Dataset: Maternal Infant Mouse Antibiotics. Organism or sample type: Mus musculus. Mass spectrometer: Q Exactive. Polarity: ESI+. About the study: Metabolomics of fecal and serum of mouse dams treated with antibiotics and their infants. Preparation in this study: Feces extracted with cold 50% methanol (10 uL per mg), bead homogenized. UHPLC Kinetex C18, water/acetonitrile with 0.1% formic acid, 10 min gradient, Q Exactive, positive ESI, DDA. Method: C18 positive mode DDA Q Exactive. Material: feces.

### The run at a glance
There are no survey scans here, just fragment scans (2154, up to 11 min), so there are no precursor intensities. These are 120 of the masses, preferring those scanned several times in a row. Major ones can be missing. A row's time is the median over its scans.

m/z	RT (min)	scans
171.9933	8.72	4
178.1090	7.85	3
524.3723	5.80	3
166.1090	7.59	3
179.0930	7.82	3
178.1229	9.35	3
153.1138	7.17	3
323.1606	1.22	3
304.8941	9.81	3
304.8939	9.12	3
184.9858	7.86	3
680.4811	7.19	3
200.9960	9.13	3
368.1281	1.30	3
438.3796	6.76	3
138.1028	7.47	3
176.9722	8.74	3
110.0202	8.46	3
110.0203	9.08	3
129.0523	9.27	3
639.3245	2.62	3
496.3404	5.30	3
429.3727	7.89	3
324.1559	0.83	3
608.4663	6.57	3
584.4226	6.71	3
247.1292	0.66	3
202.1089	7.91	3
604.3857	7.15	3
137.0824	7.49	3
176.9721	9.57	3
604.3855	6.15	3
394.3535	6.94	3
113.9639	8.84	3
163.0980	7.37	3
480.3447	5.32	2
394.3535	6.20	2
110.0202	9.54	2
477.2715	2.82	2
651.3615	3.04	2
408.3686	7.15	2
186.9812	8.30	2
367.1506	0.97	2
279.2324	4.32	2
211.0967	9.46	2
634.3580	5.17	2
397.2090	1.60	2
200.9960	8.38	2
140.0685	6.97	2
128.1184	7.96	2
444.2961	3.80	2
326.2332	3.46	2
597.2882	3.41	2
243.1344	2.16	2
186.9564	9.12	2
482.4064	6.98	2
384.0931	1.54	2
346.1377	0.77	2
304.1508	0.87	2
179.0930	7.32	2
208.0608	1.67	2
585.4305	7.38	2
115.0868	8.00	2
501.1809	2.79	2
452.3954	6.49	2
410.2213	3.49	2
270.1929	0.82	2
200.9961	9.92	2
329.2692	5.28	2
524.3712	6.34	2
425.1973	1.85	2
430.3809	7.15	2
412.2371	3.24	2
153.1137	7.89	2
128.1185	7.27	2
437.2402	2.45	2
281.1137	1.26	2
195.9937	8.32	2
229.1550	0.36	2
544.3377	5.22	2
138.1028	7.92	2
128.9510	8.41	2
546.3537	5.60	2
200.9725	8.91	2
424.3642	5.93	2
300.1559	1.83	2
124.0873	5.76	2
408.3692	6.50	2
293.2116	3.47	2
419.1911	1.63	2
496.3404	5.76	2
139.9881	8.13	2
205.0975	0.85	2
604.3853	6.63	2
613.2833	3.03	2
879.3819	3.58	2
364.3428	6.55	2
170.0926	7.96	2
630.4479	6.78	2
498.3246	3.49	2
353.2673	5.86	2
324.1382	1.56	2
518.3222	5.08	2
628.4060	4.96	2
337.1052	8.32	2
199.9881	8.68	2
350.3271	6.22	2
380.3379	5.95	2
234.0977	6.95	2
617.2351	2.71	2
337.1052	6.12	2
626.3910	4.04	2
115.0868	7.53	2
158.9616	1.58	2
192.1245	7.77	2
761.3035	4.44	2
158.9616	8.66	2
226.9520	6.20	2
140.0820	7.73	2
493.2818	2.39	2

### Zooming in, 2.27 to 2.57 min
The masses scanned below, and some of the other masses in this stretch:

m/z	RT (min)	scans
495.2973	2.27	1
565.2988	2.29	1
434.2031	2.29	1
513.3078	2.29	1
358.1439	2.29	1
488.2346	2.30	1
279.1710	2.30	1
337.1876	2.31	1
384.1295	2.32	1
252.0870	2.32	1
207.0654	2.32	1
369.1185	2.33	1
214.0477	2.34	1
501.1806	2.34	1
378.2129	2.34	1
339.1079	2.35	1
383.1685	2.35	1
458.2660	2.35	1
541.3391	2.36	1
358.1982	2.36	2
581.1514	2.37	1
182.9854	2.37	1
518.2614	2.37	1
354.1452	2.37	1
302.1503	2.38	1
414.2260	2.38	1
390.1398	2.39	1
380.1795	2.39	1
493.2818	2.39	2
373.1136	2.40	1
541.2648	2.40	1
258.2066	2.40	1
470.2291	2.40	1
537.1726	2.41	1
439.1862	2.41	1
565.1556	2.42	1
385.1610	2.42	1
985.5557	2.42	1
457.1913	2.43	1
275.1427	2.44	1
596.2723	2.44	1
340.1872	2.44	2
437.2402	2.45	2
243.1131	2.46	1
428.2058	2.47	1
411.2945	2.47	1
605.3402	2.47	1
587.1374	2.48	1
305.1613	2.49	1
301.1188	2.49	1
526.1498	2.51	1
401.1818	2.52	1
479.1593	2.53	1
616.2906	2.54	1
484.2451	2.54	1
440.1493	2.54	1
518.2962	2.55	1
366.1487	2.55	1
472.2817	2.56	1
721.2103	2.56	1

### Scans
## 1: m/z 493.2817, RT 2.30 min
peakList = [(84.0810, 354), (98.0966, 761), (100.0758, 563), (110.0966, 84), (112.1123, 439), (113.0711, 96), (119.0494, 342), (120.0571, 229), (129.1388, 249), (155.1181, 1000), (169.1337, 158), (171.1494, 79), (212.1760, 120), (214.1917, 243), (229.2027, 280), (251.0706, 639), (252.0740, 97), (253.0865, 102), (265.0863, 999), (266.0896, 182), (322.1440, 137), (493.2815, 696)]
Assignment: [M+H]+ of C28H36N4O4; a weak lead is O=C1C2c3cc(ccc3OC2c2ccc(O)cc2)C2CC(O)=NCCCN1CCCCNCCCN2 or something close to it. Estimated probability 0.52. Likely class: 2-arylbenzofuran flavonoids.
Peak formulas, by exact mass:
  84.0810 C5H10N+
  98.0966 C6H12N+
  100.0758 C5H10NO+
  110.0966 C7H12N+
  112.1123 C7H14N+
  113.0711 C5H9N2O+
  119.0494 C8H7O+
  120.0571 C8H8O+•
  129.1388 C7H17N2+
  155.1181 C8H15N2O+
  169.1337 C9H17N2O+
  171.1494 C9H19N2O+
  212.1760 C11H22N3O+
  214.1917 C11H24N3O+
  229.2027 C11H25N4O+
  251.0706 C16H11O3+
  253.0865 C16H13O3+
  265.0863 C17H13O3+
  322.1440 C20H20NO3+
  493.2815 C28H37N4O4+ (precursor)
Structure candidates for C28H36N4O4 [M+H]+, most likely first:
  O=C1C2c3cc(ccc3OC2c2ccc(O)cc2)C2CC(O)=NCCCN1CCCCNCCCN2 (37%)
  O=C1CC2NCCCCNCCCN(CCCN1)C(=O)C1c3cc2ccc3OC1c1ccc(O)cc1 (8%)
  O=C1CC2NCCCNCCCCN(CCCN1)C(=O)C=Cc1ccc(O)c(c1)Oc1ccc2cc1 (8%)
  O=C1CC2NCCCNCCCCN(CCCN1)C(=O)C1c3c(cccc32)OC1c1ccc(O)cc1 (6%)
  other (41%)

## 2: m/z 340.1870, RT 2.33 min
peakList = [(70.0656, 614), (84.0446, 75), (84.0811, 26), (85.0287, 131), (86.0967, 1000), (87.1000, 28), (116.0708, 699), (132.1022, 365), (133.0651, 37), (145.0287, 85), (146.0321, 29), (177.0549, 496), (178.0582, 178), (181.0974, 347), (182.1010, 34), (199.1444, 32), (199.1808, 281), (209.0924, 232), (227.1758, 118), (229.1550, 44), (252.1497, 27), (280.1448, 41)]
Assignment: Tentative composition C16H26N3O5+. Estimated probability 0.55.
Peak formulas, by exact mass:
  70.0656 C4H8N+
  84.0446 C4H6NO+
  85.0287 C4H5O2+
  86.0967 C5H12N+
  116.0708 C5H10NO2+
  132.1022 C6H14NO2+
  145.0287 C9H5O2+
  177.0549 C10H9O3+
  181.0974 C9H13N2O2+
  199.1808 C11H23N2O+
  209.0924 C10H13N2O3+
  227.1758 C12H23N2O2+
  229.1550 C11H21N2O3+
Structure candidates for C16H25N3O5 [M+H]+, most likely first:
  CCC(C)C(NC(=O)C1CCC(=O)N1)C(=O)N1CCCC1C(=O)O (8%)
  CC(C)CC(NC(=O)C1CCC(=O)N1)C(=O)N1CCCC1C(=O)O (6%)
  other (86%)

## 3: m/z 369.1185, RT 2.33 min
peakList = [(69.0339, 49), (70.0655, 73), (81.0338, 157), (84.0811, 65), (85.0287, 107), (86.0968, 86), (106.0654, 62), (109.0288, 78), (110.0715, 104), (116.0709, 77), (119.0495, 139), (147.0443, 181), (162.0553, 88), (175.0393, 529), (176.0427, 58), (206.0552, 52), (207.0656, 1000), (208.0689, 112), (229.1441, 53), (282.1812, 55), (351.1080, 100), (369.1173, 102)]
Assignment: The ion is C17H21O9+. Estimated probability 1.00. Likely class: Cinnamic acids and derivatives.
Peak formulas, by exact mass:
  69.0339 C4H5O+
  81.0338 C5H5O+
  85.0287 C4H5O2+
  109.0288 C6H5O2+
  119.0495 C8H7O+
  147.0443 C9H7O2+
  175.0393 C10H7O3+
  207.0656 C11H11O4+
  351.1080 C17H19O8+ (loss of H2O)
  369.1173 C17H21O9+ (precursor)

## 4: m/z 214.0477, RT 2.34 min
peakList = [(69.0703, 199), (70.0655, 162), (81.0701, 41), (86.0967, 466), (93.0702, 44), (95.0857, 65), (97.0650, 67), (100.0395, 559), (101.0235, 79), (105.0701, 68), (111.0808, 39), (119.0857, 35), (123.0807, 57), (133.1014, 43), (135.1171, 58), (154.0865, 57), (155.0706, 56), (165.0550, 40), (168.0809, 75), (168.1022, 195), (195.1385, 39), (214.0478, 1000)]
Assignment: Tentative composition C10H9NNaO3+. This ion alone may not settle the call.

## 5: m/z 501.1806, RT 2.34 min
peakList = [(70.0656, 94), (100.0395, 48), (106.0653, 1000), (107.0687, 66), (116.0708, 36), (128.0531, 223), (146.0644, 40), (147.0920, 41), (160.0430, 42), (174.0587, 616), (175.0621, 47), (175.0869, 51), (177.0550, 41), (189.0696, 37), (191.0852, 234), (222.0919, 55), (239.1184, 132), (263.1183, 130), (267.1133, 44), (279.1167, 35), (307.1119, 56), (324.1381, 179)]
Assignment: Small ions: 106.0653 C7H8N+, 70.0656 C4H8N+. Candidate ion formulas, none certain: C24H29N4O6S+ 0.20. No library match.

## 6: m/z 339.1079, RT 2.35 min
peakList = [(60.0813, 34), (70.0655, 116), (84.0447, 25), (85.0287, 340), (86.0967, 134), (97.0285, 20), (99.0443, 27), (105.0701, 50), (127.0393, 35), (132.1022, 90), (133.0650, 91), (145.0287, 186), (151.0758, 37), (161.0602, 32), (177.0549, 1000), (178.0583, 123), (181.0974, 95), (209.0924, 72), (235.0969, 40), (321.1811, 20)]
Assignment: Mass differences fit C6H10O5 to 177.0549. Small ions: 132.1022 C6H14NO2+, 105.0701 C8H9+, 86.0967 C5H12N+, 85.0287 C4H5O2+, 70.0655 C4H8N+. No formula scored well. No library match.

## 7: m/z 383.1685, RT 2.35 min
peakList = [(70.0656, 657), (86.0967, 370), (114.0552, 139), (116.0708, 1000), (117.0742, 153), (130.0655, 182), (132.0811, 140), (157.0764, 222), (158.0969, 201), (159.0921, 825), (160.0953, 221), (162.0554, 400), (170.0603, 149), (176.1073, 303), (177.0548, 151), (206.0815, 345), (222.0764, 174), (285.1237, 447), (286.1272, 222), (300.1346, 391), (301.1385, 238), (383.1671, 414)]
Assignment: Small ions: 159.0921 C10H11N2+, 158.0969 C11H12N+, 157.0764 C10H9N2+, 132.0811 C9H10N+, 130.0655 C9H8N+, 116.0708 C5H10NO2+, 114.0552 C5H8NO2+, 86.0967 C5H12N+, 70.0656 C4H8N+. No formula scored well. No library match.

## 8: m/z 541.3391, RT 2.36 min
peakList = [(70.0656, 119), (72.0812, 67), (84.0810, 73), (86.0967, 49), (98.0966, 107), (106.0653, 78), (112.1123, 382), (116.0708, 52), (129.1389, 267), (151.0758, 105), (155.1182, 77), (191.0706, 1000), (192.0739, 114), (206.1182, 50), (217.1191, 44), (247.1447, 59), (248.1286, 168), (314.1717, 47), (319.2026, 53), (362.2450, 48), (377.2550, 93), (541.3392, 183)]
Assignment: Ion C30H45N4O5+, likely [M+H]+ of C30H44N4O5; structure open. Estimated probability 0.88.
Peak formulas, by exact mass:
  70.0656 C4H8N+
  72.0812 C4H10N+
  84.0810 C5H10N+
  86.0967 C5H12N+
  98.0966 C6H12N+
  106.0653 C7H8N+
  112.1123 C7H14N+
  116.0708 C5H10NO2+
  129.1389 C7H17N2+
  151.0758 C9H11O2+
  155.1182 C8H15N2O+
  191.0706 C11H11O3+
  206.1182 C12H16NO2+
  217.1191 C9H17N2O4+
  247.1447 C14H19N2O2+
  248.1286 C14H18NO3+
  314.1717 C14H24N3O5+
  319.2026 C18H27N2O3+
  362.2450 C20H32N3O3+
  377.2550 C20H33N4O3+
  541.3392 C30H45N4O5+ (precursor)

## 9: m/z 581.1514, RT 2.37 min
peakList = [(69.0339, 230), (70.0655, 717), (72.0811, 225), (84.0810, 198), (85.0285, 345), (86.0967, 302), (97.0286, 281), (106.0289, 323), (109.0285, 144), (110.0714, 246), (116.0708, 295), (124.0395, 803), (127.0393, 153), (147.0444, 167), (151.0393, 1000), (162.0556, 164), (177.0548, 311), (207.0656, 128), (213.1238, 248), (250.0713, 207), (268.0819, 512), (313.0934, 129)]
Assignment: Small ions: 127.0393 C6H7O3+, 124.0395 C6H6NO2+, 116.0708 C5H10NO2+, 110.0714 C5H8N3+, 109.0285 C6H5O2+, 97.0286 C5H5O2+, 86.0967 C5H12N+, 85.0285 C4H5O2+, 84.0810 C5H10N+, 72.0811 C4H10N+, 70.0655 C4H8N+, 69.0339 C4H5O+. No formula scored well. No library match.

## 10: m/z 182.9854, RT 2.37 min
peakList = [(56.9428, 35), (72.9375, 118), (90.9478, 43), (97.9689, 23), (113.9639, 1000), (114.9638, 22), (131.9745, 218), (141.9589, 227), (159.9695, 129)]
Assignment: Likely inorganic or metal-containing ion. Estimated probability 0.80.

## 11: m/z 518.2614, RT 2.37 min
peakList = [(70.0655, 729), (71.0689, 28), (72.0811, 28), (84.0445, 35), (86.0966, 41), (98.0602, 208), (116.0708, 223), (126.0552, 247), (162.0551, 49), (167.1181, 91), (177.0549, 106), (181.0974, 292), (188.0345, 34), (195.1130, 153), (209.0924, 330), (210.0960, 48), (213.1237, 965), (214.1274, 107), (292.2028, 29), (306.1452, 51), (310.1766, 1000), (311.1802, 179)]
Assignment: Ion C25H36N5O7+, likely [M+H]+ of C25H35N5O7; structure open. Estimated probability 0.99.
Peak formulas, by exact mass:
  70.0655 C4H8N+
  86.0966 C5H12N+
  98.0602 C5H8NO+
  116.0708 C5H10NO2+
  126.0552 C6H8NO2+
  162.0551 C9H8NO2+
  167.1181 C9H15N2O+
  177.0549 C10H9O3+
  181.0974 C9H13N2O2+
  195.1130 C10H15N2O2+
  209.0924 C10H13N2O3+
  213.1237 C10H17N2O3+
  306.1452 C15H20N3O4+
  310.1766 C15H24N3O4+

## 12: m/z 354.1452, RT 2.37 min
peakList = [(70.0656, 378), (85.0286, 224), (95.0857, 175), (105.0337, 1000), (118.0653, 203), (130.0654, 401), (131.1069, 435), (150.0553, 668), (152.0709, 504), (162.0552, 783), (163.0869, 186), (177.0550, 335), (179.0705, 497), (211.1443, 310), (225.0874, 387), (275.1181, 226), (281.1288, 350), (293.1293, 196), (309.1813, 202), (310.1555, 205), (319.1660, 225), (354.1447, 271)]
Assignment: Tentative composition C19H20N3O4+. Estimated probability 0.53.
Peak formulas, by exact mass:
  70.0656 C4H8N+
  85.0286 C4H5O2+
  95.0857 C7H11+
  105.0337 C7H5O+
  118.0653 C8H8N+
  130.0654 C9H8N+
  150.0553 C8H8NO2+
  152.0709 C8H10NO2+
  162.0552 C9H8NO2+
  163.0869 C9H11N2O+
  177.0550 C10H9O3+
  179.0705 C10H11O3+
  225.0874 C10H13N2O4+
  275.1181 C18H15N2O+ (loss of CH5NO3)
  281.1288 C17H17N2O2+ (loss of C2H3NO2)
  293.1293 C18H17N2O2+ (loss of CH3NO2)
  310.1555 C18H20N3O2+ (loss of CO2)
  354.1447 C19H20N3O4+ (precursor)

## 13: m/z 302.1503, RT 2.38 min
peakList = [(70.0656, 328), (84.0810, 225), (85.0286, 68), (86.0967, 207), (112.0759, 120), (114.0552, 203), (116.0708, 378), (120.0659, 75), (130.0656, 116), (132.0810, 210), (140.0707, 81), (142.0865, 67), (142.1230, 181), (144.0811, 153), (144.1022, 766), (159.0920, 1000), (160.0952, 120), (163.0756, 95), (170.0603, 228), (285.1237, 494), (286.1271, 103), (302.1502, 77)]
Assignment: Likely trp-pro, NC(Cc1c[nH]c2ccccc12)C(=O)N1CCCC1C(=O)O or a close isomer (C16H19N3O3, [M+H]+). Estimated probability 0.79. Likely class: Carboxylic acids and derivatives.
Peak formulas, by exact mass:
  70.0656 C4H8N+
  84.0810 C5H10N+
  85.0286 C4H5O2+
  86.0967 C5H12N+
  112.0759 C6H10NO+
  114.0552 C5H8NO2+
  116.0708 C5H10NO2+
  120.0659 C4H10NO3+
  130.0656 C9H8N+
  132.0810 C9H10N+
  140.0707 C7H10NO2+
  142.0865 C7H12NO2+
  142.1230 C8H16NO+
  144.0811 C10H10N+
  144.1022 C7H14NO2+
  159.0920 C10H11N2+
  163.0756 C10H11O2+
  170.0603 C11H8NO+
  285.1237 C16H17N2O3+ (loss of NH3)
  302.1502 C16H20N3O3+ (precursor)

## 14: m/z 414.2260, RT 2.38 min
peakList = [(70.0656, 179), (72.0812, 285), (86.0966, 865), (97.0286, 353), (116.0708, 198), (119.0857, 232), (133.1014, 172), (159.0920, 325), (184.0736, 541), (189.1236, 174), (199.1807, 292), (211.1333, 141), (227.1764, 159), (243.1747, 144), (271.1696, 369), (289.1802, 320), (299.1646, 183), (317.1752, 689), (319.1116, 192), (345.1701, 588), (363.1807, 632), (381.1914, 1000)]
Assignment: Tentatively the lipid LPC 9:0;O (C17H36NO8P, [M+H]+). A better scan would help confirm this. Estimated probability 0.71.
Peak formulas, by exact mass:
  70.0656 C4H8N+
  72.0812 C4H10N+
  86.0966 C5H12N+
  97.0286 C5H5O2+
  116.0708 C5H10NO2+
  119.0857 C9H11+
  133.1014 C10H13+
  184.0736 C5H15NO4P+
  211.1333 C12H19O3+
  299.1646 C15H26NO3P+•
  345.1701 C16H28NO5P+•

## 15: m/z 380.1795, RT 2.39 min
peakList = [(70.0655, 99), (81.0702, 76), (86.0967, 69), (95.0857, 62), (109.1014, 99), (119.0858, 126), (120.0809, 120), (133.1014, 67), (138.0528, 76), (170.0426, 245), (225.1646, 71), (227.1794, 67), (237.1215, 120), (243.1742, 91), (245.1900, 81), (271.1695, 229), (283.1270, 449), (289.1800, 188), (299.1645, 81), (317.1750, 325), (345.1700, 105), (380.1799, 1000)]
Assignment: Ion C16H27N3NaO6+, likely [M+Na]+ of C16H27N3O6; structure open. Estimated probability 0.96.
Peak formulas, by exact mass:
  70.0655 C4H8N+
  81.0702 C6H9+
  86.0967 C5H12N+
  95.0857 C7H11+
  109.1014 C8H13+
  119.0858 C9H11+
  120.0809 C8H10N+
  133.1014 C10H13+
  138.0528 C5H9NNaO2+
  170.0426 C5H9NNaO4+
  237.1215 C10H18N2NaO3+
  243.1742 C15H21N3+•
  245.1900 C15H23N3+•
  283.1270 C11H20N2NaO5+ (loss of C5H7NO)
  289.1800 C16H23N3O2+•
  380.1799 C16H27N3NaO6+ (precursor)

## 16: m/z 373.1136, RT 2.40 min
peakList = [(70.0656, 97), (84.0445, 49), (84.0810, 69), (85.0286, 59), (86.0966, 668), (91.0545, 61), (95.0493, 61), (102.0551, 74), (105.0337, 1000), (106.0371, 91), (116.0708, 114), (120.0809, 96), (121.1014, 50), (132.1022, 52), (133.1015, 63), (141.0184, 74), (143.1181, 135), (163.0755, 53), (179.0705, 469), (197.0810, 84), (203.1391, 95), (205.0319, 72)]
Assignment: Small ions: 143.1181 C7H15N2O+, 141.0184 C6H5O4+, 133.1015 C10H13+, 132.1022 C6H14NO2+, 120.0809 C8H10N+, 116.0708 C5H10NO2+, 102.0551 C4H8NO2+, 95.0493 C6H7O+, 91.0545 C7H7+, 86.0966 C5H12N+, 85.0286 C4H5O2+, 84.0810 C5H10N+, 70.0656 C4H8N+. No formula scored well. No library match.

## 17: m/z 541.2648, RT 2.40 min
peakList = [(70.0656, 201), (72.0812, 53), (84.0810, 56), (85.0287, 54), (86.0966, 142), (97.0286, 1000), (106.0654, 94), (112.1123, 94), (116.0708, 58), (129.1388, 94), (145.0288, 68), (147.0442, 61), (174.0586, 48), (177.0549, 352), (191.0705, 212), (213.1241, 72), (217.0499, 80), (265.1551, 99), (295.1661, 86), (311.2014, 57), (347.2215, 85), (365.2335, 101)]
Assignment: Mass differences fit C6H8O6 to 365.2335. Small ions: 129.1388 C7H17N2+, 116.0708 C5H10NO2+, 112.1123 C7H14N+, 106.0654 C7H8N+, 97.0286 C5H5O2+, 86.0966 C5H12N+, 85.0287 C4H5O2+, 84.0810 C5H10N+, 72.0812 C4H10N+, 70.0656 C4H8N+. No formula scored well. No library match.

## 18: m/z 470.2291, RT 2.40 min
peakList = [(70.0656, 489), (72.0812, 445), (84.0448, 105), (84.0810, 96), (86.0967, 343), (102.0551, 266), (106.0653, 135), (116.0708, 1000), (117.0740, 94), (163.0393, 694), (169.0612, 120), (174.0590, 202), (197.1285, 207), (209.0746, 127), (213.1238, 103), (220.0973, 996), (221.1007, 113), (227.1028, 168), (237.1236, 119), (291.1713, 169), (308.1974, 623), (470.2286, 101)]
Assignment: [M+H]+ of C25H31N3O6; a weak lead is NCCCN(CCCCNC(=O)C=Cc1ccc(O)c(O)c1)C(=O)C=Cc1ccc(O)c(O)c1 or something close to it. Estimated probability 0.51.
Peak formulas, by exact mass:
  70.0656 C4H8N+
  72.0812 C4H10N+
  84.0448 C4H6NO+
  84.0810 C5H10N+
  86.0967 C5H12N+
  102.0551 C4H8NO2+
  106.0653 C7H8N+
  116.0708 C5H10NO2+
  163.0393 C9H7O3+
  169.0612 C7H9N2O3+
  197.1285 C10H17N2O2+
  213.1238 C10H17N2O3+
  220.0973 C12H14NO3+
  227.1028 C10H15N2O4+
  237.1236 C12H17N2O3+
  291.1713 C16H23N2O3+
  308.1974 C16H26N3O3+
  470.2286 C25H32N3O6+ (precursor)

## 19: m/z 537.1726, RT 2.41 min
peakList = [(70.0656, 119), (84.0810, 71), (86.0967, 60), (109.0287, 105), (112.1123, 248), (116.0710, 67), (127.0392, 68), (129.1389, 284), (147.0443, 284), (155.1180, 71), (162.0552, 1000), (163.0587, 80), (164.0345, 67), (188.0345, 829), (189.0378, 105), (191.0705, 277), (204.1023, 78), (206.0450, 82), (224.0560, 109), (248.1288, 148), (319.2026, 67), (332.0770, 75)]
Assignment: Candidate ion formulas, none certain: C24H29N2O12+ 0.72. Assuming C24H29N2O12+: assigned product ions: 332.0770 C16H14NO7+, 248.1288 C14H18NO3+, 224.0560 C10H10NO5+, 206.0450 C10H8NO4+, 204.1023 C12H14NO2+, 191.0705 C11H11O3+, 188.0345 C10H6NO3+, 164.0345 C8H6NO3+, 162.0552 C9H8NO2+, 155.1180 C8H15N2O+, 147.0443 C9H7O2+, 129.1389 C7H17N2+, 127.0392 C6H7O3+, 116.0710 C5H10NO2+, 112.1123 C7H14N+, 109.0287 C6H5O2+, 86.0967 C5H12N+, 84.0810 C5H10N+, 70.0656 C4H8N+. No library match.

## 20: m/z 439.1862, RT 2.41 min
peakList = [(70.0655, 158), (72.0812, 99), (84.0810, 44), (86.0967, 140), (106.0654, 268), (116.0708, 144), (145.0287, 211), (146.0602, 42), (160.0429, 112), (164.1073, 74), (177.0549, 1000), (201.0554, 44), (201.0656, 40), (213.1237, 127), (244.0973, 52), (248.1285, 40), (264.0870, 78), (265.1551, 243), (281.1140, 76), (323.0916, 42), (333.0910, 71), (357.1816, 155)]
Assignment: Tentative composition C24H27N2O6+. Estimated probability 0.70.
Peak formulas, by exact mass:
  70.0655 C4H8N+
  72.0812 C4H10N+
  84.0810 C5H10N+
  86.0967 C5H12N+
  106.0654 C7H8N+
  116.0708 C5H10NO2+
  145.0287 C9H5O2+
  146.0602 C9H8NO+
  164.1073 C10H14NO+
  177.0549 C10H9O3+
  201.0554 C12H9O3+
  201.0656 C11H9N2O2+
  213.1237 C10H17N2O3+
  244.0973 C14H14NO3+
  248.1285 C14H18NO3+
  264.0870 C13H14NO5+
  265.1551 C14H21N2O3+
  281.1140 C13H17N2O5+
  323.0916 C19H15O5+
  357.1816 C20H25N2O4+ (loss of C4H2O2)

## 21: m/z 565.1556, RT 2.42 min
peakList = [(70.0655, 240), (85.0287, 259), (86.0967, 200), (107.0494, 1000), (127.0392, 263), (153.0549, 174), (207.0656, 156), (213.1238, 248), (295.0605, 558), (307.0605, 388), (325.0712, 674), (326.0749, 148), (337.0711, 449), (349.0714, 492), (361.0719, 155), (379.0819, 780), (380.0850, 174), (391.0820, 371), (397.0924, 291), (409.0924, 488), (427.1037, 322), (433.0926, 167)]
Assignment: Small ions: 153.0549 C8H9O3+, 127.0392 C6H7O3+, 107.0494 C7H7O+, 86.0967 C5H12N+, 85.0287 C4H5O2+, 70.0655 C4H8N+. No formula scored well. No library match.

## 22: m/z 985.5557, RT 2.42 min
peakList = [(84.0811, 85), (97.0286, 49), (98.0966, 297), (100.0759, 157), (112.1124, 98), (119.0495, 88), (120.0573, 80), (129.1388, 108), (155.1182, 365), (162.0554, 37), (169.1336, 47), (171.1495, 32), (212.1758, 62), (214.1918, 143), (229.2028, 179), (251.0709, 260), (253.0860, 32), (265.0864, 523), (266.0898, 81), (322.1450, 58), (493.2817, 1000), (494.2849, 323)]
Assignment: Elutes with scan 1, and together they fit one molecule, C28H36N4O4, as [M+H]+ there and [2M+H]+ here. The ion is then C56H73N8O8+.
Peak formulas, by exact mass:
  84.0811 C5H10N+
  97.0286 C5H5O2+
  98.0966 C6H12N+
  100.0759 C5H10NO+
  112.1124 C7H14N+
  119.0495 C8H7O+
  129.1388 C7H17N2+
  155.1182 C8H15N2O+
  169.1336 C9H17N2O+
  212.1758 C11H22N3O+
  214.1918 C11H24N3O+
  229.2028 C11H25N4O+
  251.0709 C16H11O3+
  322.1450 C20H20NO3+

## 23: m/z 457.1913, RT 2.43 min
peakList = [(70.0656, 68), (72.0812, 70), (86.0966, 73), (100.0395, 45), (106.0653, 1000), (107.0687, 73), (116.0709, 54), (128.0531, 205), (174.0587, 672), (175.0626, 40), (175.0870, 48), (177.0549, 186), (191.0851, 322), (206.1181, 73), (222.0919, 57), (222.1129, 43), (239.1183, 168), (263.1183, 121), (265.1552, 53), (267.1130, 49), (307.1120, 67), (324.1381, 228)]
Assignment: Candidate ion formulas, none certain: C23H29N4O4S+ 0.62. The first would be C23H28N4O4S as [M+H]+. Assuming C23H29N4O4S+: fragments: 324.1381 C15H22N3O3S+, 307.1120 C15H19N2O3S+, 265.1552 C14H21N2O3+, 222.1129 C12H16NO3+, 206.1181 C12H16NO2+, 177.0549 C10H9O3+, 175.0870 C10H11N2O+, 174.0587 C7H12NO2S+, 128.0531 C6H10NS+, 116.0709 C5H10NO2+, 106.0653 C7H8N+, 100.0395 C4H6NO2+, 86.0966 C5H12N+, 72.0812 C4H10N+, 70.0656 C4H8N+. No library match.

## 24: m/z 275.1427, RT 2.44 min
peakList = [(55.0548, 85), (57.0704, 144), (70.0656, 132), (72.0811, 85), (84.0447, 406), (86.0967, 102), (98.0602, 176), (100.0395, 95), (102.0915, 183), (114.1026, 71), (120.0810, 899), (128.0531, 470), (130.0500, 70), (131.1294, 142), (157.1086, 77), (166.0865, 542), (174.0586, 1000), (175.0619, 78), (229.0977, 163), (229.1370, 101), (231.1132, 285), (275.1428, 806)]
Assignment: Tentative composition C12H23N2O3S+. This spectrum alone may not be enough to confirm it. Estimated probability 0.64.
Peak formulas, by exact mass:
  55.0548 C4H7+
  57.0704 C4H9+
  70.0656 C4H8N+
  72.0811 C4H10N+
  84.0447 C4H6NO+
  86.0967 C5H12N+
  98.0602 C5H8NO+
  100.0395 C4H6NO2+
  102.0915 C5H12NO+
  120.0810 C8H10N+
  128.0531 C6H10NS+
  130.0500 C5H8NO3+
  166.0865 C9H12NO2+
  174.0586 C7H12NO2S+
  229.1370 C11H21N2OS+ (loss of CH2O2)
  275.1428 C12H23N2O3S+ (precursor)
Structure candidates for C12H22N2O3S [M+H]+, most likely first:
  CCCCCCC1NC(C(=O)NCC(=O)O)CS1 (in silico) (10%)
  other (90%)

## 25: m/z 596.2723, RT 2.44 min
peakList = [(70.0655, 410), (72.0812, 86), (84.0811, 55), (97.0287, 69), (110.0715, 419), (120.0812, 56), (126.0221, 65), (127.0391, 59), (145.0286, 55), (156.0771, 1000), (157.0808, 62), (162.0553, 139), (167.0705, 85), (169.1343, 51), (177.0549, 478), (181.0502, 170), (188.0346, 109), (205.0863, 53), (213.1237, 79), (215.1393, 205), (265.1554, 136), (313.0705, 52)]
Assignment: Small ions: 169.1343 C9H17N2O+, 167.0705 C9H11O3+, 156.0771 C6H10N3O2+, 127.0391 C6H7O3+, 120.0812 C8H10N+, 110.0715 C5H8N3+, 97.0287 C5H5O2+, 84.0811 C5H10N+, 72.0812 C4H10N+, 70.0655 C4H8N+. Candidate ion formulas, none certain: C30H38N5O8+ 0.19. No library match.

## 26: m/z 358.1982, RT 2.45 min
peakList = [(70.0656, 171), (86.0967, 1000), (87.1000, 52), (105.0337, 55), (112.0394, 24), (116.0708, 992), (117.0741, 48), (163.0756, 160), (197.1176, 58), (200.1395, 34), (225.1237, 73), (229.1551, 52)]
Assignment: Elutes with scan 15, and together they fit one molecule, C16H27N3O6, as [M+Na]+ there and [M+H]+ here. That would make the ion C16H28N3O6+.
Peak formulas, by exact mass:
  70.0656 C4H8N+
  86.0967 C5H12N+
  105.0337 C7H5O+
  116.0708 C5H10NO2+
  163.0756 C10H11O2+
  197.1176 C11H17O3+
  225.1237 C11H17N2O3+
  229.1551 C11H21N2O3+
Structure candidates for C16H27N3O6 [M+H]+, most likely first:
  CCC(C)C(NC(=O)C(CO)NC(C)=O)C(=O)N1CCCC1C(=O)O (in silico) (12%)
  other (88%)

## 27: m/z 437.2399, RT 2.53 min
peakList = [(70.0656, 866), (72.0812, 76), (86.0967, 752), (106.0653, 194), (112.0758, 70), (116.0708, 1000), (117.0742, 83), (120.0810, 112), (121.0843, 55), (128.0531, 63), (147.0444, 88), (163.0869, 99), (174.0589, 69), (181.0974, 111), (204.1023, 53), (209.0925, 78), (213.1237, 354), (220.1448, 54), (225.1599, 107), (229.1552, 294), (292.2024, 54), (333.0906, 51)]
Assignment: Ion C21H33N4O6+, likely [M+H]+ of C21H32N4O6; structure open. Estimated probability 0.93. Likely class: Polypeptides.
Peak formulas, by exact mass:
  70.0656 C4H8N+
  72.0812 C4H10N+
  86.0967 C5H12N+
  106.0653 C7H8N+
  112.0758 C6H10NO+
  116.0708 C5H10NO2+
  120.0810 C8H10N+
  147.0444 C9H7O2+
  163.0869 C9H11N2O+
  181.0974 C9H13N2O2+
  204.1023 C12H14NO2+
  209.0925 C10H13N2O3+
  213.1237 C10H17N2O3+
  220.1448 C12H18N3O+
  225.1599 C12H21N2O2+
  229.1552 C11H21N2O3+
  292.2024 C16H26N3O2+

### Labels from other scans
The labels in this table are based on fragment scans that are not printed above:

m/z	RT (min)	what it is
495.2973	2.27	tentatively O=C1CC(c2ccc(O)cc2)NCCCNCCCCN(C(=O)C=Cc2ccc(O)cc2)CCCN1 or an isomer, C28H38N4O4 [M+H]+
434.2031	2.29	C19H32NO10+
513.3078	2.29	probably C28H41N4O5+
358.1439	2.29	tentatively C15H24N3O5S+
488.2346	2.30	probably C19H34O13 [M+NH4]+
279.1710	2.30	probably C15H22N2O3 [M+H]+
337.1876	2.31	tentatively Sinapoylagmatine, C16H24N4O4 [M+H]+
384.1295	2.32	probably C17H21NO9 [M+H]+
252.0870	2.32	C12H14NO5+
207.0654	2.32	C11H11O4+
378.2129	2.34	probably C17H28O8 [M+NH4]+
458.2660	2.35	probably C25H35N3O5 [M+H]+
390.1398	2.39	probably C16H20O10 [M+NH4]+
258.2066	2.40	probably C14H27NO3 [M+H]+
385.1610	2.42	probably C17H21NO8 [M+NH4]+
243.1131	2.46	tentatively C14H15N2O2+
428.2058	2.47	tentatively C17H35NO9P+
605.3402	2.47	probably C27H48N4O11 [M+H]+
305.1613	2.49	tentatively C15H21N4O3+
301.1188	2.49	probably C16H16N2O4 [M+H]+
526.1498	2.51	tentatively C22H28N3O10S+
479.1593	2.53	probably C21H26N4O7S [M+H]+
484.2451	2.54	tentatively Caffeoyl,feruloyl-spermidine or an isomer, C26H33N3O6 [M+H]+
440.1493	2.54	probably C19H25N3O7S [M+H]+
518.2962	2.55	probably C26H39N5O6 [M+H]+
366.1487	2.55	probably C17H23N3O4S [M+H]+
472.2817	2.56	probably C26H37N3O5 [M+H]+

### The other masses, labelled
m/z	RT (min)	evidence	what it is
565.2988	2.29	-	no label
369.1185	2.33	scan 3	C17H21O9+
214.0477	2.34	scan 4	tentatively C10H9NNaO3+
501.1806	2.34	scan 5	no label
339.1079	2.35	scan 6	no label
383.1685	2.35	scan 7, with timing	probably [M+Na]+ of the molecule that gives 378.2129 (C17H28O8)
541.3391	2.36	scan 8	probably C30H44N4O5 [M+H]+
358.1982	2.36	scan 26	probably C16H27N3O6 [M+H]+
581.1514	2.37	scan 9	no label
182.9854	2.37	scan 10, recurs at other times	probably an inorganic or metal-containing ion (perhaps background, or a peak's tail)
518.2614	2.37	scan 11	probably C25H35N5O7 [M+H]+
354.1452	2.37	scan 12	tentatively C19H20N3O4+
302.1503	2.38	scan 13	likely trp-pro or an isomer, C16H19N3O3 [M+H]+
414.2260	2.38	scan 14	tentatively LPC 9:0;O, C17H36NO8P [M+H]+
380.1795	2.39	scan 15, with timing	probably [M+Na]+ of the molecule that gives 358.1982 (C16H27N3O6)
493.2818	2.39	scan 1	tentatively O=C1C2c3cc(ccc3OC2c2ccc(O)cc2)C2CC(O)=NCCCN1CCCCNCCCN2 or an isomer, C28H36N4O4 [M+H]+
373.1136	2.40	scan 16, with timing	probably [M+H]+ of the molecule that gives 390.1398 (C16H20O10)
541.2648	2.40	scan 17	no label
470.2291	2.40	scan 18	tentatively NCCCN(CCCCNC(=O)C=Cc1ccc(O)c(O)c1)C(=O)C=Cc1ccc(O)c(O)c1 or an isomer, C25H31N3O6 [M+H]+
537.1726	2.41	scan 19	no label
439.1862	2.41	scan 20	tentatively C24H27N2O6+
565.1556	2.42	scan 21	no label
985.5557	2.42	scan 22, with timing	probably [2M+H]+ of the molecule that gives 493.2818 (C28H36N4O4)
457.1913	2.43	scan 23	no label
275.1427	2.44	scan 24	tentatively C12H23N2O3S+
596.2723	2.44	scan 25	no label
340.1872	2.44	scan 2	tentatively C16H26N3O5+
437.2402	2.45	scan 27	probably C21H32N4O6 [M+H]+
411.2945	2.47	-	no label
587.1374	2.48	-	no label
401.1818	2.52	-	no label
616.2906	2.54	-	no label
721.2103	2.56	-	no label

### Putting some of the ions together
- At 2.34 min, 2 masses probably come from one molecule, C17H28O8: 378.2129 [M+NH4]+ and 383.1685 [M+Na]+.
- At 2.36 min, 2 masses probably come from one molecule, C16H27N3O6: 358.1982 [M+H]+ and 380.1795 [M+Na]+.
- At 2.39 min, 2 masses probably come from one molecule, C16H20O10: 390.1398 [M+NH4]+ and 373.1136 [M+H]+.
- At 2.39 min, 2 masses probably come from one molecule, tentatively O=C1C2c3cc(ccc3OC2c2ccc(O)cc2)C2CC(O)=NCCCN1CCCCNCCCN2 or an isomer (C28H36N4O4): 493.2818 [M+H]+ and 985.5557 [2M+H]+.